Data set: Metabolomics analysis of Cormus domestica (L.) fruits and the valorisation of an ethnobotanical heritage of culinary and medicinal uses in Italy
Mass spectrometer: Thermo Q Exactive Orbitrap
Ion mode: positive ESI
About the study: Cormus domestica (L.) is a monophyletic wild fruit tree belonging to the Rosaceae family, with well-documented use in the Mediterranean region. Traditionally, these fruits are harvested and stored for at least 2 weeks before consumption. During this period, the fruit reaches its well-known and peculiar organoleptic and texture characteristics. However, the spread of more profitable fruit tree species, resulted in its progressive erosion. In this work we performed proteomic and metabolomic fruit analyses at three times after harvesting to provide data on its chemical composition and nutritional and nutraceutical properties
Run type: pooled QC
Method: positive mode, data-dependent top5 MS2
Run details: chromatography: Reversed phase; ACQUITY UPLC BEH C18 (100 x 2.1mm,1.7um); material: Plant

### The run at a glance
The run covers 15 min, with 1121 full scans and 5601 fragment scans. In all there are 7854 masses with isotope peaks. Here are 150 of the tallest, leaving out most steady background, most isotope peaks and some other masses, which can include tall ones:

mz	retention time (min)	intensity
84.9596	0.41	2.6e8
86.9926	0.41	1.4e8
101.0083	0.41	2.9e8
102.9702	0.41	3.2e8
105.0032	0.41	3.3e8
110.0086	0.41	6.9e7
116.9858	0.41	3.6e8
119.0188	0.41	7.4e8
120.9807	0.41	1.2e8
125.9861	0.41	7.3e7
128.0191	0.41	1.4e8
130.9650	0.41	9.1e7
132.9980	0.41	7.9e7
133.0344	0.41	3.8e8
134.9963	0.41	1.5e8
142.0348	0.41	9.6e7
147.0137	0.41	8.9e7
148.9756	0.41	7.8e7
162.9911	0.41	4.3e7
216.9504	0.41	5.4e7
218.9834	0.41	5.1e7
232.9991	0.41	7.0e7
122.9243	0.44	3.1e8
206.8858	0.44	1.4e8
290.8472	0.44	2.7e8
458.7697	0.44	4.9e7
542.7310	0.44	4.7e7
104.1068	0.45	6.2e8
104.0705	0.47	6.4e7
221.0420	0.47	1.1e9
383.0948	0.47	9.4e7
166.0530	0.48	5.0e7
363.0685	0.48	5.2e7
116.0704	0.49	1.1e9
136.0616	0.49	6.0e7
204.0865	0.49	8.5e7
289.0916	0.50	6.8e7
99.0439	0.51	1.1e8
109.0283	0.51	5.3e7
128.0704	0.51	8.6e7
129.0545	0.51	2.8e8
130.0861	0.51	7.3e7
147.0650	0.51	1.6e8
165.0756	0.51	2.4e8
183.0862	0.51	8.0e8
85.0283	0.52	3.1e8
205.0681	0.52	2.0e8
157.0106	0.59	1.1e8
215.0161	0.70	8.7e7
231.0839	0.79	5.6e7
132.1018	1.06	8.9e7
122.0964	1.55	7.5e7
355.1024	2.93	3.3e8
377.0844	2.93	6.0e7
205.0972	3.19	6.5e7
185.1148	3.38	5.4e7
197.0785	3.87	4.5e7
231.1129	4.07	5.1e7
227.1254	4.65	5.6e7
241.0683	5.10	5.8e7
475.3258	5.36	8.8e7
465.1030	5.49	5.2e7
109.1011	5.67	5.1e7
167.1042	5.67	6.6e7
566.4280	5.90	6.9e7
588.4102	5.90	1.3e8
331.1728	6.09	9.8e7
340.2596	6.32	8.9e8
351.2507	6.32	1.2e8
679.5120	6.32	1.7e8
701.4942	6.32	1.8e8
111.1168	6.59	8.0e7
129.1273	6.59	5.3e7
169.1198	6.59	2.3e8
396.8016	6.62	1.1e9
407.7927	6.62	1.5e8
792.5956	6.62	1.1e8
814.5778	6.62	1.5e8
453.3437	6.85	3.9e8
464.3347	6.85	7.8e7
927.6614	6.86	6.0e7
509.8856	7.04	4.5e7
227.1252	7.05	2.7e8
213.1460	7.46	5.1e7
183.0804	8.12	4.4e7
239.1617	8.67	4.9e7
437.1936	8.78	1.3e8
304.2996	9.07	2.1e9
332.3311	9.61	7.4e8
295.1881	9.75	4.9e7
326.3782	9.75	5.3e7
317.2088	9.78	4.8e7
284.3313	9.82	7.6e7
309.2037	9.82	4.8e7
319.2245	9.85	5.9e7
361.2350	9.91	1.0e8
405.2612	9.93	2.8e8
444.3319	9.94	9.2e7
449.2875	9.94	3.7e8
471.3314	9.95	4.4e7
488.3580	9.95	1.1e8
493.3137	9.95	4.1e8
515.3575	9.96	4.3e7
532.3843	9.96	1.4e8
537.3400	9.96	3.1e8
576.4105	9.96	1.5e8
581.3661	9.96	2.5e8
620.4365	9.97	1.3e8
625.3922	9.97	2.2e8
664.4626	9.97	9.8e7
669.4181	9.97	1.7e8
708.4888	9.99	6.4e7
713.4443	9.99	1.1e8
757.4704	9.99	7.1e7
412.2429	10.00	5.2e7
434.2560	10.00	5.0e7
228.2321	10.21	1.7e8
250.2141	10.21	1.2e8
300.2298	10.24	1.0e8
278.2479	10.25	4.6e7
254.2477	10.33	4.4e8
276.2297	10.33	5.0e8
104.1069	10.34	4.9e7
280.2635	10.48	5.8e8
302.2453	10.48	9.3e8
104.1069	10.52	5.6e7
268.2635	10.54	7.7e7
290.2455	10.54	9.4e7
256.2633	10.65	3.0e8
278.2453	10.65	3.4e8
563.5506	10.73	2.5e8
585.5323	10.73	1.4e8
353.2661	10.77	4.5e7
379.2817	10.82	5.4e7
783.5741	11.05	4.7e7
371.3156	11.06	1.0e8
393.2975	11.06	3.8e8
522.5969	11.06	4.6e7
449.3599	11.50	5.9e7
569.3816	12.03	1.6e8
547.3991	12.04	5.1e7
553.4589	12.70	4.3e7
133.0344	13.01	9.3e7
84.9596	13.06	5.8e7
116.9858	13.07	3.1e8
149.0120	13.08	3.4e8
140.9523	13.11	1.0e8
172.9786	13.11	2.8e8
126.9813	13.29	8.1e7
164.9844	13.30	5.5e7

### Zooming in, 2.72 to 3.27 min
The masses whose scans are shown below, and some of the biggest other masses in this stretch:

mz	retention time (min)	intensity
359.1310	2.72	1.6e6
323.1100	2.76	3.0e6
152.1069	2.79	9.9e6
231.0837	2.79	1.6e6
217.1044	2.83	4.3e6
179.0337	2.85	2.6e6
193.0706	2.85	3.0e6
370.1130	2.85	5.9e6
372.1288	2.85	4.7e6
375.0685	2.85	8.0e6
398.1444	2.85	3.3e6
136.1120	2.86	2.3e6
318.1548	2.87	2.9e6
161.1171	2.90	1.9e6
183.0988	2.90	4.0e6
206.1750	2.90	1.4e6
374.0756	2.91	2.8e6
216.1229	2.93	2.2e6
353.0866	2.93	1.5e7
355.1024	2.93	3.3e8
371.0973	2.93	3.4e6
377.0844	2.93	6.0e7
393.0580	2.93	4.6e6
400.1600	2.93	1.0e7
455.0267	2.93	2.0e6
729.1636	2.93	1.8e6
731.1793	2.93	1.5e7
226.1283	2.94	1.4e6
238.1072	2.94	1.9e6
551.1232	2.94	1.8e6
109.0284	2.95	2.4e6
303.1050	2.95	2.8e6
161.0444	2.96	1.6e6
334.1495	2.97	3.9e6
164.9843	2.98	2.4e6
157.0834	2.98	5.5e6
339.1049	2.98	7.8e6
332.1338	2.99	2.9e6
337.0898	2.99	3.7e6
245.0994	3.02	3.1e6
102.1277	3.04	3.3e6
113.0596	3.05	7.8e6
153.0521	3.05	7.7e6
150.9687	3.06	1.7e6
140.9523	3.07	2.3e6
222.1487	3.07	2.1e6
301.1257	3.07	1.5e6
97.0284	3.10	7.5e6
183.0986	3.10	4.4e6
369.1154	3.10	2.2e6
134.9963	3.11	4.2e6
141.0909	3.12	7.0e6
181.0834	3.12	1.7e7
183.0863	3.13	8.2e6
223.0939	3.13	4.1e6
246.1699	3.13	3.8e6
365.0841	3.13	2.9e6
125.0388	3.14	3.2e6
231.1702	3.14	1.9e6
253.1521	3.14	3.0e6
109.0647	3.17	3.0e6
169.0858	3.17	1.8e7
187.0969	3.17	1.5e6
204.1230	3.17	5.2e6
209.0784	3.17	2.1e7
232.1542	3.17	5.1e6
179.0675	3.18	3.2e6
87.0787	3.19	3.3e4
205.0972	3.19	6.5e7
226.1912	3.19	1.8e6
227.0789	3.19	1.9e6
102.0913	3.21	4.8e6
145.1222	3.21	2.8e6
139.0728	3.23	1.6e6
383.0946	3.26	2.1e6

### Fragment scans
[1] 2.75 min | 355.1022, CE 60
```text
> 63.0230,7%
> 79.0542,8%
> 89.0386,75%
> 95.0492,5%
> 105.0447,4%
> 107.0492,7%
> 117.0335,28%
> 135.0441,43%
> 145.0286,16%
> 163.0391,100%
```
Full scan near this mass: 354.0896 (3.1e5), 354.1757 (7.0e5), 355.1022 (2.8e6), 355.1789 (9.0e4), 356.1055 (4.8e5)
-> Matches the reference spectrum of Chlorogenic Acid. Formula C16H18O9, ion [M+H]+, structure OC1CC(O)(C(=O)O)CC(OC(=O)C=Cc2ccc(O)c(O)c2)C1O. Could also be Cryptochlorogenic acid (O=C(C=Cc1ccc(O)c(O)c1)OC1C(O)CC(O)(C(=O)O)CC1O).
Peaks: 163.0391 = C9H7O3+ | 145.0286 = C9H5O2+ | 135.0441 = C8H7O2+ | 117.0335 = C8H5O+ | 107.0492 = C7H7O+ | 95.0492 = C6H7O+ | 89.0386 = C7H5+ | 79.0542 = C6H7+ | 63.0230 = C5H3+

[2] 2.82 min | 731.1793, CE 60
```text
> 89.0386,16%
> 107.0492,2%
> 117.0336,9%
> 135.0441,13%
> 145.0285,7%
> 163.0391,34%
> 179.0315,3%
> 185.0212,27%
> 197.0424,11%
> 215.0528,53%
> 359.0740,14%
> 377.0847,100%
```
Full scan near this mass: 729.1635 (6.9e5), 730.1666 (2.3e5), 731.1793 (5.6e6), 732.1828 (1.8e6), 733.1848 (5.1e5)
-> Appears at about the same time as scan 1, and the two masses fit one molecule, C16H18O9, as [M+H]+ there and [2M+Na]+ here. So this ion is probably C32H36NaO18+.
Peaks: 377.0847 = C16H18NaO9+ | 359.0740 = C16H16NaO8+ | 215.0528 = C7H12NaO6+ | 197.0424 = C7H10NaO5+ | 185.0212 = C9H6NaO3+ | 163.0391 = C9H7O3+ | 145.0285 = C9H5O2+ | 135.0441 = C8H7O2+ | 117.0336 = C8H5O+ | 89.0386 = C7H5+

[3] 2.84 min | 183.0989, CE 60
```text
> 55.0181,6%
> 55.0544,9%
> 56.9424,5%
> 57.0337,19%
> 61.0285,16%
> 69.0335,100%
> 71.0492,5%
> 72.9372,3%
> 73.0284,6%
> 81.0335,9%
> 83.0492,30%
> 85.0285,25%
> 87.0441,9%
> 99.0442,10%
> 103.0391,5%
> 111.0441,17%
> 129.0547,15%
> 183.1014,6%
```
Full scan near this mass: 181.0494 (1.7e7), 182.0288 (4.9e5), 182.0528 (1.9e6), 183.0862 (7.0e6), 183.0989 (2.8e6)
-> Ion formula C8H16NaO3+; adduct and structure open. This ion alone may not settle the call. (p = 0.90).
Peaks: 183.1014 = precursor | 103.0391 = C4H7O3+ loss of C4H9Na | 99.0442 = C5H7O2+ | 87.0441 = C4H7O2+ loss of C4H9NaO | 85.0285 = C4H5O2+ | 83.0492 = C5H7O+ | 81.0335 = C5H5O+ | 73.0284 = C3H5O2+ | 71.0492 = C4H7O+ | 69.0335 = C4H5O+ | 61.0285 = C2H5O2+ | 57.0337 = C3H5O+ | 55.0544 = C4H7+ | 55.0181 = C3H3O+

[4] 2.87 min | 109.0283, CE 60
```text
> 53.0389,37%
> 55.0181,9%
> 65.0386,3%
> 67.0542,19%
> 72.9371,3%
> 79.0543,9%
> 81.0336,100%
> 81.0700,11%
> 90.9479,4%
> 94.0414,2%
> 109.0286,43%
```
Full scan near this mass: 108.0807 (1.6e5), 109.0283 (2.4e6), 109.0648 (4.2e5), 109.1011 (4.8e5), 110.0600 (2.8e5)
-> Ion formula C6H5O2+; adduct and structure open. (p = 1.00).
Chance of each structure: 1,4-benzoquinone, O=C1C=CC(=O)C=C1 as [M+H]+, p=0.27 | 5-Hydroxymethyl-2-furancarboxaldehyde, O=Cc1ccc(CO)o1 as [M+H-H2O]+, p=0.10 | 1,2-Benzoquinone, O=C1C=CC=CC1=O as [M+H]+, p=0.06 | none of these, p=0.57
Peaks: 109.0286 = precursor | 81.0336 = C5H5O+ loss of CO | 55.0181 = C3H3O+ loss of C3H2O | 53.0389 = C4H5+ loss of C2O2

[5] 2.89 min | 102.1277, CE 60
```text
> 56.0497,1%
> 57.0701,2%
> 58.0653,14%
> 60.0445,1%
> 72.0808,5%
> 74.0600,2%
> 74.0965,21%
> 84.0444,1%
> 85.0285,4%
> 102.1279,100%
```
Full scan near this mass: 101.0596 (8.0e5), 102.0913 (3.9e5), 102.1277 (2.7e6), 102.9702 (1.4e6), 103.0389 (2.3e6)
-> Ion formula C6H16N+; adduct and structure open. (p = 1.00). Likely class: Organonitrogen compounds.
Peaks: 102.1279 = precursor | 74.0965 = C4H12N+ loss of C2H4 | 72.0808 = C4H10N+ loss of C2H6 | 58.0653 = C3H8N+ loss of C3H8 | 57.0701 = C4H9+ loss of C2H7N

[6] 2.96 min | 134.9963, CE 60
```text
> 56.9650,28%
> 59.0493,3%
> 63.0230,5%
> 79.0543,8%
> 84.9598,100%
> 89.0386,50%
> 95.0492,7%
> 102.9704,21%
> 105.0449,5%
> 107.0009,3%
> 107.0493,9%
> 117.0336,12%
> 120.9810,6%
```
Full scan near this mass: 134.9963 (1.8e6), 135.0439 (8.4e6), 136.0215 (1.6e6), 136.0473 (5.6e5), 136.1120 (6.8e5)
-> Probably not a sample metabolite as such: calcium adduct ion, CaC2H7O4+. A better scan would help confirm this. (p = 0.76) The spectrum may be mixed.

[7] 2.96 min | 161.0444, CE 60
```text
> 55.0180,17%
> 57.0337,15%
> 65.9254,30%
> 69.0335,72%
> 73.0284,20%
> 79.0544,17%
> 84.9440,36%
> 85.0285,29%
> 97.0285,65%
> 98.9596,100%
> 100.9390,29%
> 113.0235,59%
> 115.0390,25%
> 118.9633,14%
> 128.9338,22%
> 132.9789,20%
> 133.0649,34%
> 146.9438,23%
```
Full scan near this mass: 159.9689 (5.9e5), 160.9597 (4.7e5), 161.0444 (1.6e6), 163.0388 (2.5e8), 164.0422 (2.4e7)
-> Ion formula C6H9O5+; adduct and structure open. (p = 1.00).
Chance of each structure for C6H8O5 [M+H]+: 3-dehydrolevoglucosan, O=C1C(O)C2COC(O2)C1O, p=0.14 | none of these, p=0.86
Peaks: 115.0390 = C5H7O3+ loss of CH2O2 | 113.0235 = C5H5O3+ loss of CH4O2 | 97.0285 = C5H5O2+ loss of CH2O2 + H2O | 85.0285 = C4H5O2+ loss of C2H4O3 | 73.0284 = C3H5O2+ loss of C3H4O3 | 69.0335 = C4H5O+ loss of C2H4O4 | 57.0337 = C3H5O+ | 55.0180 = C3H3O+

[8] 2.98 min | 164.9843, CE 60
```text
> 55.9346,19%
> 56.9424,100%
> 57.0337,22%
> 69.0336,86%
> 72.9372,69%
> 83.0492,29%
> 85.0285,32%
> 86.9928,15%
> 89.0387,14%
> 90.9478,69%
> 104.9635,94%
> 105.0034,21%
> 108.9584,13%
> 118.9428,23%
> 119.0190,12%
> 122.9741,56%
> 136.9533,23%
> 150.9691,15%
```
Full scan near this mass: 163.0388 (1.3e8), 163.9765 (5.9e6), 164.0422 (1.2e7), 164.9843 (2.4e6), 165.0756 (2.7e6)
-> Probably not a sample metabolite as such: iron adduct ion, FeC3H9O4+. (p = 0.97) The spectrum may be mixed.

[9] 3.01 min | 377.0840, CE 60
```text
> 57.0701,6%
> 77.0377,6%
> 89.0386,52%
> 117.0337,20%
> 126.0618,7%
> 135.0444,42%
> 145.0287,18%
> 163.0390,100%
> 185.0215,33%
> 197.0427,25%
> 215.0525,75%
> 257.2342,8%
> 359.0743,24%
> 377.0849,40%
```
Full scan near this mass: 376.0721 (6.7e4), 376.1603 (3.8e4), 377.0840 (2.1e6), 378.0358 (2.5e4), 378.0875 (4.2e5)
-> This mass peaks at the same time as that of scan 1, and together they fit one molecule, C16H18O9, as [M+H]+ there and [M+Na]+ here. Tentative: Chlorogenic Acid (C16H18O9, [M+Na]+), O=C(C=Cc1ccc(O)c(O)c1)OC1CC(O)(C(=O)O)CC(O)C1O, or a close isomer. (Organic oxygen compounds > Organooxygen compounds).
Peaks: 377.0849 = precursor | 215.0525 = C7H12NaO6+ | 197.0427 = C7H10NaO5+ | 185.0215 = C9H6NaO3+ | 163.0390 = C9H7O3+ | 145.0287 = C9H5O2+ | 135.0444 = C8H7O2+ | 117.0337 = C8H5O+

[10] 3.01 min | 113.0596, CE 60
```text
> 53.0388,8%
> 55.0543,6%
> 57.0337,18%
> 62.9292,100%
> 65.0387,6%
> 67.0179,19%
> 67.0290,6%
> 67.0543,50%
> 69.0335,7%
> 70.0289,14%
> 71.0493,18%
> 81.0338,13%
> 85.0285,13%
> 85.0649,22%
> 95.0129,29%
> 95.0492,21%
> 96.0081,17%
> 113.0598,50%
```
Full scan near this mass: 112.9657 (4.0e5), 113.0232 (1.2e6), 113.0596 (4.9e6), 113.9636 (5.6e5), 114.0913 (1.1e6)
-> Likely formula C6H8O2 ([M+H]+, ion C6H9O2+). (p = 0.85).
Peaks: 113.0598 = precursor | 95.0492 = C6H7O+ loss of H2O | 85.0649 = C5H9O+ loss of CO | 85.0285 = C4H5O2+ loss of C2H4 | 81.0338 = C5H5O+ loss of CH4O | 71.0493 = C4H7O+ loss of C2H2O | 69.0335 = C4H5O+ loss of C2H4O | 67.0543 = C5H7+ loss of CH2O2 | 67.0179 = C4H3O+ loss of C2H6O | 65.0387 = C5H5+ loss of CH4O2 | 57.0337 = C3H5O+ loss of C3H4O | 55.0543 = C4H7+ loss of C2H2O2 | 53.0388 = C4H5+ loss of C2H4O2

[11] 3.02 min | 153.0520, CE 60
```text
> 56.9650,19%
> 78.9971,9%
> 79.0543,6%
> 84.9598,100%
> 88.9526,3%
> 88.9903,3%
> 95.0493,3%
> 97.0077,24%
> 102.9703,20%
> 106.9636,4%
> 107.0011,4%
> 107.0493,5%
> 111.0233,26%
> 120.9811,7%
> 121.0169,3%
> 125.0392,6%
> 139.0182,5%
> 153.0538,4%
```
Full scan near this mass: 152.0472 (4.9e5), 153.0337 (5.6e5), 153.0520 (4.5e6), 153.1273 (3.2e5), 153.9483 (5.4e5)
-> Best ion formula, uncertain: C8H9O3+. Much of the strong signal is not assigned to this ion.

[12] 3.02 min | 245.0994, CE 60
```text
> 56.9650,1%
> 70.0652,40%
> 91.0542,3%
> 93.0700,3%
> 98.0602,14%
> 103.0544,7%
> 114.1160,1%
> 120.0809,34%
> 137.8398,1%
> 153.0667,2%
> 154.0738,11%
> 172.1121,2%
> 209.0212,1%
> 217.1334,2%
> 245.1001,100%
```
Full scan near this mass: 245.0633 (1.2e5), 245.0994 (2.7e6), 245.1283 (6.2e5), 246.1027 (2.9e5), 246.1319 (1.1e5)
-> By mass alone: 120.0809 C8H10N+, 103.0544 C8H7+, 98.0602 C5H8NO+, 93.0700 C7H9+, 91.0542 C7H7+, 70.0652 C4H8N+. Commonly read as 120.0809 (phenylalanine immonium), 70.0652 (proline immonium), though other structures fit.

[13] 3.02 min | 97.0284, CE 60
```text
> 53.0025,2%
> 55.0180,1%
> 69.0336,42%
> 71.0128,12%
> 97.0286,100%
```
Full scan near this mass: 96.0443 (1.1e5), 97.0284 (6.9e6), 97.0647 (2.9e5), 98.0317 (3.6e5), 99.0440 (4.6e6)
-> Ion formula C5H5O2+; adduct and structure open. (p = 1.00).
Peaks: 97.0286 = precursor | 71.0128 = C3H3O2+ loss of C2H2 | 69.0336 = C4H5O+ loss of CO | 53.0025 = C3HO+ loss of C2H4O

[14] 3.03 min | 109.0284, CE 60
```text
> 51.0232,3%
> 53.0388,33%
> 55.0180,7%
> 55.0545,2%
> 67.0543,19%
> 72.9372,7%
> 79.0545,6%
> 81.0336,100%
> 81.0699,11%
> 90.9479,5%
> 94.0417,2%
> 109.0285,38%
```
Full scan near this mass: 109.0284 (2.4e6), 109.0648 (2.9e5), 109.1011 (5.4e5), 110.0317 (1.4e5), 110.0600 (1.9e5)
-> Ion formula C6H5O2+; adduct and structure open. (p = 1.00).
Chance of each structure: 1,4-benzoquinone, O=C1C=CC(=O)C=C1 as [M+H]+, p=0.27 | 5-Hydroxymethyl-2-furancarboxaldehyde, O=Cc1ccc(CO)o1 as [M+H-H2O]+, p=0.10 | 1,2-Benzoquinone, O=C1C=CC=CC1=O as [M+H]+, p=0.06 | none of these, p=0.57
Peaks: 109.0285 = precursor | 81.0336 = C5H5O+ loss of CO | 55.0180 = C3H3O+ loss of C3H2O | 53.0388 = C4H5+ loss of C2O2

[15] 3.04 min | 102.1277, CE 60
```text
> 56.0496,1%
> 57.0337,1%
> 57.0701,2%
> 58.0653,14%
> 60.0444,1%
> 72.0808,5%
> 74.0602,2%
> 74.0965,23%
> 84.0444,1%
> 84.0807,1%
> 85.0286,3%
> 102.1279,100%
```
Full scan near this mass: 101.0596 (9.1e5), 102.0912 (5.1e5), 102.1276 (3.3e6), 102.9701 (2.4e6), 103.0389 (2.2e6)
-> Likely formula C6H15N ([M+H]+, ion C6H16N+). (p = 0.99). Likely class: Organonitrogen compounds.
Chance of each structure for C6H15N [M+H]+: Triethylamine, CCN(CC)CC, p=0.45 | none of these, p=0.55
Peaks: 102.1279 = precursor | 74.0965 = C4H12N+ loss of C2H4 | 72.0808 = C4H10N+ loss of C2H6 | 58.0653 = C3H8N+ loss of C3H8 | 57.0701 = C4H9+ loss of C2H7N

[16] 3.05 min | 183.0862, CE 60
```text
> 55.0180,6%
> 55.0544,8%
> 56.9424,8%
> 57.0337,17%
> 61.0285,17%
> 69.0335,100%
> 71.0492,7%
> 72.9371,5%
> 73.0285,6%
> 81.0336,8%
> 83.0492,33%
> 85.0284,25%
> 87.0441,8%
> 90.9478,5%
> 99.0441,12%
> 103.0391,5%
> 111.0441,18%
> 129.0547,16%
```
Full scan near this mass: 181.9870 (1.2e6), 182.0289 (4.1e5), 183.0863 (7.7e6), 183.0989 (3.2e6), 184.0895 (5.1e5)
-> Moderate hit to Mannitol, OCC(O)C(O)C(O)C(O)CO; C6H14O6 as [M+H]+. The formula is firmer than the structure. Class: Organooxygen compounds.
Peaks: 129.0547 = C6H9O3+ loss of 3 H2O | 111.0441 = C6H7O2+ | 103.0391 = C4H7O3+ | 99.0441 = C5H7O2+ | 87.0441 = C4H7O2+ | 85.0284 = C4H5O2+ | 83.0492 = C5H7O+ | 81.0336 = C5H5O+ | 73.0285 = C3H5O2+ | 71.0492 = C4H7O+ | 69.0335 = C4H5O+ | 61.0285 = C2H5O2+ | 57.0337 = C3H5O+ | 55.0544 = C4H7+ | 55.0180 = C3H3O+

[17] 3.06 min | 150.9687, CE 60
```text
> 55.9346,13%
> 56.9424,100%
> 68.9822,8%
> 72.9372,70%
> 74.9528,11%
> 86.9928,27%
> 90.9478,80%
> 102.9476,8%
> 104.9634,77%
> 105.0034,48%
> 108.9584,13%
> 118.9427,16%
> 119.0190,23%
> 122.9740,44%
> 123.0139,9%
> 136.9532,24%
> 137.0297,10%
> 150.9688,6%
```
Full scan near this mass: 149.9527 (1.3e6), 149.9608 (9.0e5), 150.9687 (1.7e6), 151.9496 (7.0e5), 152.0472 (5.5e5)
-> Probably not a sample metabolite as such: iron adduct ion, FeC2H7O4+. (p = 0.97) The spectrum may be mixed.

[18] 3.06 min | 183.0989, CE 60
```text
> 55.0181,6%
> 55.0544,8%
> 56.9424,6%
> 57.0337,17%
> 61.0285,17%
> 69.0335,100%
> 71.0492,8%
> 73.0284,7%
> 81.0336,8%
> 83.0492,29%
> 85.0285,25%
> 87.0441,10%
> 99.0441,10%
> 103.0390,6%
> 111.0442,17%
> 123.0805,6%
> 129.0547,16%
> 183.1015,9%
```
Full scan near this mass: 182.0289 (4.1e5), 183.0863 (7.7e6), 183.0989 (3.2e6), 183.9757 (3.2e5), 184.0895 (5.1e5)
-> Best ion formula, uncertain: C6H11N6O+. The call may need more than this one scan. (p = 0.69) The spectrum may be mixed.

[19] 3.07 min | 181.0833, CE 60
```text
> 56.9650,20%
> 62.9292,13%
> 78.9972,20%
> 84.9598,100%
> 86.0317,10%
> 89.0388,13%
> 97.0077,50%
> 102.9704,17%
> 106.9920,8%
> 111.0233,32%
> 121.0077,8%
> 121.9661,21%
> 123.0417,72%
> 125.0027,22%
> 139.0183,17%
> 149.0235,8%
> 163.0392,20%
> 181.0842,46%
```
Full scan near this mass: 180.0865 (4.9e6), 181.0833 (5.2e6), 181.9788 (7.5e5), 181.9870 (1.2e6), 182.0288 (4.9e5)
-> Best ion formula, uncertain: C8H14NaO3+. The call may need more than this one scan. Much of the strong signal is not assigned to this ion.

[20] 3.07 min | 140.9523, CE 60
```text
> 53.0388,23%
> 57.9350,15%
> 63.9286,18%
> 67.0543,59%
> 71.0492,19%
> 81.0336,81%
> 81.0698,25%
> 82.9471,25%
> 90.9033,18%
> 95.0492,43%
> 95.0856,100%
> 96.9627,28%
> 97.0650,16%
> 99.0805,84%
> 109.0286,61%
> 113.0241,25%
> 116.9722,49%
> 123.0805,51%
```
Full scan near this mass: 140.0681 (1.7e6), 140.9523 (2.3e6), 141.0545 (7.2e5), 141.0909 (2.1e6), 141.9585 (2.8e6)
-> Unknown. The spectrum may be mixed.

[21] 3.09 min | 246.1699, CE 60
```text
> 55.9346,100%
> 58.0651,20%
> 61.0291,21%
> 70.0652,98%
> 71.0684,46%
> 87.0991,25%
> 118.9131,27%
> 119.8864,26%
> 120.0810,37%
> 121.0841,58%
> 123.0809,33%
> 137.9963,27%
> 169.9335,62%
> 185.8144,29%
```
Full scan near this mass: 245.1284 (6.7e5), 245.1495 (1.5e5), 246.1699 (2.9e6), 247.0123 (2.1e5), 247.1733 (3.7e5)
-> Best ion formula, uncertain: C12H24NO4+. A better scan would help confirm this. Much of the strong signal is not assigned to this ion.

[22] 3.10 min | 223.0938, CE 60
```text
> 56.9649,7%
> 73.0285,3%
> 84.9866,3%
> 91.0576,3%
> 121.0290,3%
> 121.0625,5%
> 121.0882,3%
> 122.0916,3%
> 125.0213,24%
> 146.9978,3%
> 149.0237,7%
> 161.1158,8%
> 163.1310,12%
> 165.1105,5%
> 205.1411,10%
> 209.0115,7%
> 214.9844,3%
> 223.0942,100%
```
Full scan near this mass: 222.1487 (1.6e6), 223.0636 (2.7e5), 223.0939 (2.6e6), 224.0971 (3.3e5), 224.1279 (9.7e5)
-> Likely formula C10H16O4 ([M+Na]+, ion C10H16NaO4+).

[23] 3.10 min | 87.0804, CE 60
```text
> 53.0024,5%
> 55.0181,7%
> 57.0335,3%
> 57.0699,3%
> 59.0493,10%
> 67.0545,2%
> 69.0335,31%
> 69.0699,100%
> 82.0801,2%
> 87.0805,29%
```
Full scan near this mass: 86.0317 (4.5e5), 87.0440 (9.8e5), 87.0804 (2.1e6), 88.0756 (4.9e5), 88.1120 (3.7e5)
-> Likely formula C5H10O ([M+H]+, ion C5H11O+). (p = 0.93). Likely class: Organooxygen compounds.
Chance of each structure for C5H10O [M+H]+: 2-methyl-3-buten-2-ol, C=CC(C)(C)O, p=0.33 | Cyclopentanol, OC1CCCC1, p=0.08 | 2-Pentanone, CCCC(C)=O, p=0.03 | Isovaleraldehyde, CC(C)CC=O, p=0.03 | 2-methylbutanal, CCC(C)C=O, p=0.03 | none of these, p=0.50
Peaks: 87.0805 = precursor | 69.0699 = C5H9+ loss of H2O | 59.0493 = C3H7O+ loss of C2H4

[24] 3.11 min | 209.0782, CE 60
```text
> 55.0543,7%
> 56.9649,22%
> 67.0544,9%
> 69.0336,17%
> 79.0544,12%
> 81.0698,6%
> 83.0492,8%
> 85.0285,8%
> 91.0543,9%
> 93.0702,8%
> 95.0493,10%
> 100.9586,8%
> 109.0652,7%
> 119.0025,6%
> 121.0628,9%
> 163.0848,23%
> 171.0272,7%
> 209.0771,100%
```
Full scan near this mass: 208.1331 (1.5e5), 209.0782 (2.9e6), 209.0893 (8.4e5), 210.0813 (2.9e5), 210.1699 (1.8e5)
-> By mass alone: 109.0652 C7H9O+, 95.0493 C6H7O+, 93.0702 C7H9+, 85.0285 C4H5O2+, 83.0492 C5H7O+, 81.0698 C6H9+, 79.0544 C6H7+, 69.0336 C4H5O+, 67.0544 C5H7+, 55.0543 C4H7+.

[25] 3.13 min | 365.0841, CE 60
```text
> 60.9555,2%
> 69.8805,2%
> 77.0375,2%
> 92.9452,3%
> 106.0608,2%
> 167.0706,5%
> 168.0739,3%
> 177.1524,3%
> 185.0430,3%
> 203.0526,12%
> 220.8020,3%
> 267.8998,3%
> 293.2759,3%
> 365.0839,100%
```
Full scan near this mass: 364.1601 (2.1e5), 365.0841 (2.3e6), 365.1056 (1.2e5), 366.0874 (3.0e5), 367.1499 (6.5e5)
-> Ion formula C15H18NaO9+; adduct and structure open. A better scan would help confirm this.

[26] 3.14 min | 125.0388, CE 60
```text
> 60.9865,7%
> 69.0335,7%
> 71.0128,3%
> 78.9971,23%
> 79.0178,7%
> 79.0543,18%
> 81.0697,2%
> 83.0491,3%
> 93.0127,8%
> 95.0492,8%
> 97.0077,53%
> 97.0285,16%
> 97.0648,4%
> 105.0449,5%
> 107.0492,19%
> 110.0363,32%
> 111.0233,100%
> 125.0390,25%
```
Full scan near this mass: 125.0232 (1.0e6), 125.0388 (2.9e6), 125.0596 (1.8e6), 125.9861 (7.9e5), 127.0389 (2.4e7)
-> Probably not a sample metabolite as such: aluminium adduct ion, AlC2H10O4+. (p = 0.86) The spectrum may be mixed.

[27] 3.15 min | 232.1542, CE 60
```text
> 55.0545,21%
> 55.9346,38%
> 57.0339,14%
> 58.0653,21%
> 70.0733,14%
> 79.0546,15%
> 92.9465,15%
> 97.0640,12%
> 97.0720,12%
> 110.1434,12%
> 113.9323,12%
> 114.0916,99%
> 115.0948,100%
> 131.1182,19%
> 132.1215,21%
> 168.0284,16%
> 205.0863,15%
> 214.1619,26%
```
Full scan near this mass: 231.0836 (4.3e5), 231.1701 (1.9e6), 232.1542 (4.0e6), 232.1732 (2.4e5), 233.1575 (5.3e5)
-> Ion formula C11H22NO4+; adduct and structure open. Much of the strong signal is not assigned to this ion.

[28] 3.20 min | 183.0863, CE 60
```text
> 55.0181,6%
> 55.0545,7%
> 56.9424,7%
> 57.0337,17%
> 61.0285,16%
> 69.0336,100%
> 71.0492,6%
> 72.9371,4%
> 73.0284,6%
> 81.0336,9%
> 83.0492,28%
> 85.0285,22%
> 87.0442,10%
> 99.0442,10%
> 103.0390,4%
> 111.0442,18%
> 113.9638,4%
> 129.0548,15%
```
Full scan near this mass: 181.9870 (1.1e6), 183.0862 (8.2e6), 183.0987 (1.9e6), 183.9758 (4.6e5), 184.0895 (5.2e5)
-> [M+H]+ of C6H14O6. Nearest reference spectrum Mannitol, OCC(O)C(O)C(O)C(O)CO; the fit is partial, so an isomer is as likely. (Organic oxygen compounds > Organooxygen compounds).
Peaks: 129.0548 = C6H9O3+ loss of 3 H2O | 111.0442 = C6H7O2+ | 103.0390 = C4H7O3+ | 99.0442 = C5H7O2+ | 87.0442 = C4H7O2+ | 85.0285 = C4H5O2+ | 83.0492 = C5H7O+ | 81.0336 = C5H5O+ | 73.0284 = C3H5O2+ | 71.0492 = C4H7O+ | 69.0336 = C4H5O+ | 61.0285 = C2H5O2+ | 57.0337 = C3H5O+ | 55.0545 = C4H7+ | 55.0181 = C3H3O+

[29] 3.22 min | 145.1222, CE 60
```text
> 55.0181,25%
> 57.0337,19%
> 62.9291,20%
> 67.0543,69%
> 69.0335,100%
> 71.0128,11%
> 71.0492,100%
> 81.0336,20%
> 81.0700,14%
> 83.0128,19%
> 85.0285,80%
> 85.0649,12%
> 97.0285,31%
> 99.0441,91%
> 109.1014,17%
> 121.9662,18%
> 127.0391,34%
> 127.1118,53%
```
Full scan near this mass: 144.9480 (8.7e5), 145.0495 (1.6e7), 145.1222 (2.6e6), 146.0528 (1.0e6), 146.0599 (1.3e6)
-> Likely formula C8H16O2 ([M+H]+, ion C8H17O2+). (p = 0.90).
Peaks: 127.1118 = C8H15O+ loss of H2O | 109.1014 = C8H13+ loss of 2 H2O | 85.0649 = C5H9O+ loss of C3H8O | 81.0700 = C6H9+ | 71.0492 = C4H7O+ loss of C4H10O | 69.0335 = C4H5O+ | 67.0543 = C5H7+ | 57.0337 = C3H5O+ loss of C5H12O | 55.0181 = C3H3O+

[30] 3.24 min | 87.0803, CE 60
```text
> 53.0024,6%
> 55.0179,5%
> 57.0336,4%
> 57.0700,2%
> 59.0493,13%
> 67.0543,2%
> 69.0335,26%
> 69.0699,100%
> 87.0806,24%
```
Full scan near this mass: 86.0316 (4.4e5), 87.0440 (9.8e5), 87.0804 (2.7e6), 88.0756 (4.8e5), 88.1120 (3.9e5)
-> Likely formula C5H10O ([M+H]+, ion C5H11O+). (p = 0.93).
Chance of each structure for C5H10O [M+H]+: 2-methyl-3-buten-2-ol, C=CC(C)(C)O, p=0.33 | Cyclopentanol, OC1CCCC1, p=0.08 | 2-Pentanone, CCCC(C)=O, p=0.03 | Isovaleraldehyde, CC(C)CC=O, p=0.03 | 2-methylbutanal, CCC(C)C=O, p=0.03 | none of these, p=0.50
Peaks: 87.0806 = precursor | 69.0699 = C5H9+ loss of H2O | 59.0493 = C3H7O+ loss of C2H4

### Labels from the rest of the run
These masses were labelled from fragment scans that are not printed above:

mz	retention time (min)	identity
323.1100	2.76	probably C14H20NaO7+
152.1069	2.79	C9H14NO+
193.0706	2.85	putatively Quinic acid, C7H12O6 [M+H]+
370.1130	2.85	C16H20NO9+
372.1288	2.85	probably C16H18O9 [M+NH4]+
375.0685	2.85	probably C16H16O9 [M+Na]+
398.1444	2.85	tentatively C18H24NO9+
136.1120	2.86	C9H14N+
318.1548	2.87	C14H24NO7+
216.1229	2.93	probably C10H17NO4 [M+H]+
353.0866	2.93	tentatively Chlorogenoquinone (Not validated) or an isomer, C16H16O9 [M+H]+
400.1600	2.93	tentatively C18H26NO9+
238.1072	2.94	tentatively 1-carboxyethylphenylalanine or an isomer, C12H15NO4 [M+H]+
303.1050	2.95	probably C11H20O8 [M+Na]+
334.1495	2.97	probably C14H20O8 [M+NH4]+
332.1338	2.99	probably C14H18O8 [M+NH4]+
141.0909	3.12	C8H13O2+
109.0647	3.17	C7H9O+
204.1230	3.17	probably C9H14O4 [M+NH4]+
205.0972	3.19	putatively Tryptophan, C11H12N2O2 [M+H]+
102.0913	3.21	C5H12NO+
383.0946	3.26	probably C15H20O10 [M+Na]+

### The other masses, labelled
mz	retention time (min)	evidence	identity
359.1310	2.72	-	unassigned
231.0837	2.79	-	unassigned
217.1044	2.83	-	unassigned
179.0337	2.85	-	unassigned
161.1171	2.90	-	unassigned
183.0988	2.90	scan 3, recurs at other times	probably C8H16NaO3+ (perhaps background, or a peak's tail)
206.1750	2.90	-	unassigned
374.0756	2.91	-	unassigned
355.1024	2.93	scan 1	putatively Chlorogenic Acid or an isomer, C16H18O9 [M+H]+
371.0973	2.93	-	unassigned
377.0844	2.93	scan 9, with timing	probably [M+Na]+ of the molecule that gives 355.1024 (putatively Chlorogenic Acid or an isomer)
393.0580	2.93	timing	probably [M+K]+ of the molecule that gives 355.1024 (putatively Chlorogenic Acid or an isomer)
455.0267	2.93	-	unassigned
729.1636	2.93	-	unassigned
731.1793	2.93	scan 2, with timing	probably [2M+Na]+ of the molecule that gives 355.1024 (putatively Chlorogenic Acid or an isomer)
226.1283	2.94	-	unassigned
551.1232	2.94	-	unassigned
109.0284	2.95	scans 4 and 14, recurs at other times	C6H5O2+ (perhaps background, or a peak's tail)
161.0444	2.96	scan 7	C6H9O5+
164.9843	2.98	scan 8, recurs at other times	probably an iron adduct ion (perhaps background, or a peak's tail)
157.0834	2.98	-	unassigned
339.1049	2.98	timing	probably [M+Na]+ of the molecule that gives 334.1495 (C14H20O8)
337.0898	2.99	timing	probably [M+Na]+ of the molecule that gives 332.1338 (C14H18O8)
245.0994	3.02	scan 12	unassigned
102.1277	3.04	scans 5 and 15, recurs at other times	probably C6H15N [M+H]+ (perhaps background, or a peak's tail)
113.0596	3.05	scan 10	probably C6H8O2 [M+H]+
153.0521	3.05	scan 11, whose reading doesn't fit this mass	unassigned
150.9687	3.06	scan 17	probably an iron adduct ion
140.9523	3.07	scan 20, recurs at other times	unassigned (perhaps background, or a peak's tail)
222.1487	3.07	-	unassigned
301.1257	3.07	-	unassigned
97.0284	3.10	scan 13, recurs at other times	C5H5O2+ (perhaps background, or a peak's tail)
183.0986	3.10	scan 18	tentatively C6H11N6O+ (the spectrum may be mixed)
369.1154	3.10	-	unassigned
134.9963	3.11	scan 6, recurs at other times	probably a calcium adduct ion (perhaps background, or a peak's tail)
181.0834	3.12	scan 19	tentatively C8H14NaO3+ (the spectrum may be mixed)
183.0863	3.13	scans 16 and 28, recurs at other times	tentatively Mannitol or an isomer, C6H14O6 [M+H]+ (perhaps background, or a peak's tail)
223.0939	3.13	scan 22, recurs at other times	probably C10H16O4 [M+Na]+ (perhaps background, or a peak's tail)
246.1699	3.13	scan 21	tentatively C12H24NO4+ (the spectrum may be mixed)
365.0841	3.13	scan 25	probably C15H18NaO9+
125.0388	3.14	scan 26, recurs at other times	probably an aluminium adduct ion (perhaps background, or a peak's tail)
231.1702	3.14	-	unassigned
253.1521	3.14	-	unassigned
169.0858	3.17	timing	probably [M+H-H2O]+ of the molecule that gives 204.1230 (C9H14O4)
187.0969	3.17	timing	probably [M+H]+ of the molecule that gives 204.1230 (C9H14O4)
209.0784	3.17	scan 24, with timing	probably [M+Na]+ of the molecule that gives 204.1230 (C9H14O4)
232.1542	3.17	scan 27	probably C11H22NO4+ (the spectrum may be mixed)
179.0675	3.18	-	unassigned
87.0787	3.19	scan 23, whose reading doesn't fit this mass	unassigned
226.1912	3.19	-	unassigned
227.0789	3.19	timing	probably [M+Na]+ of the molecule that gives 205.0972 (putatively Tryptophan)
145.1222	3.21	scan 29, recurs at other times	probably C8H16O2 [M+H]+ (perhaps background, or a peak's tail)
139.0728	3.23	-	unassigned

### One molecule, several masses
- At 2.93 min, 4 masses probably come from one molecule, putatively Chlorogenic Acid or an isomer (C16H18O9): 355.1024 [M+H]+, 377.0844 [M+Na]+, 393.0580 [M+K]+ and 731.1793 [2M+Na]+.
- At 2.97 min, 2 masses probably come from one molecule, C14H20O8: 334.1495 [M+NH4]+ and 339.1049 [M+Na]+.
- At 2.99 min, 2 masses probably come from one molecule, C14H18O8: 332.1338 [M+NH4]+ and 337.0898 [M+Na]+.
- At 3.17 min, 4 masses probably come from one molecule, C9H14O4: 204.1230 [M+NH4]+, 187.0969 [M+H]+, 209.0784 [M+Na]+ and 169.0858 [M+H-H2O]+.
- At 3.19 min, 2 masses probably come from one molecule, putatively Tryptophan (C11H12N2O2): 205.0972 [M+H]+ and 227.0789 [M+Na]+.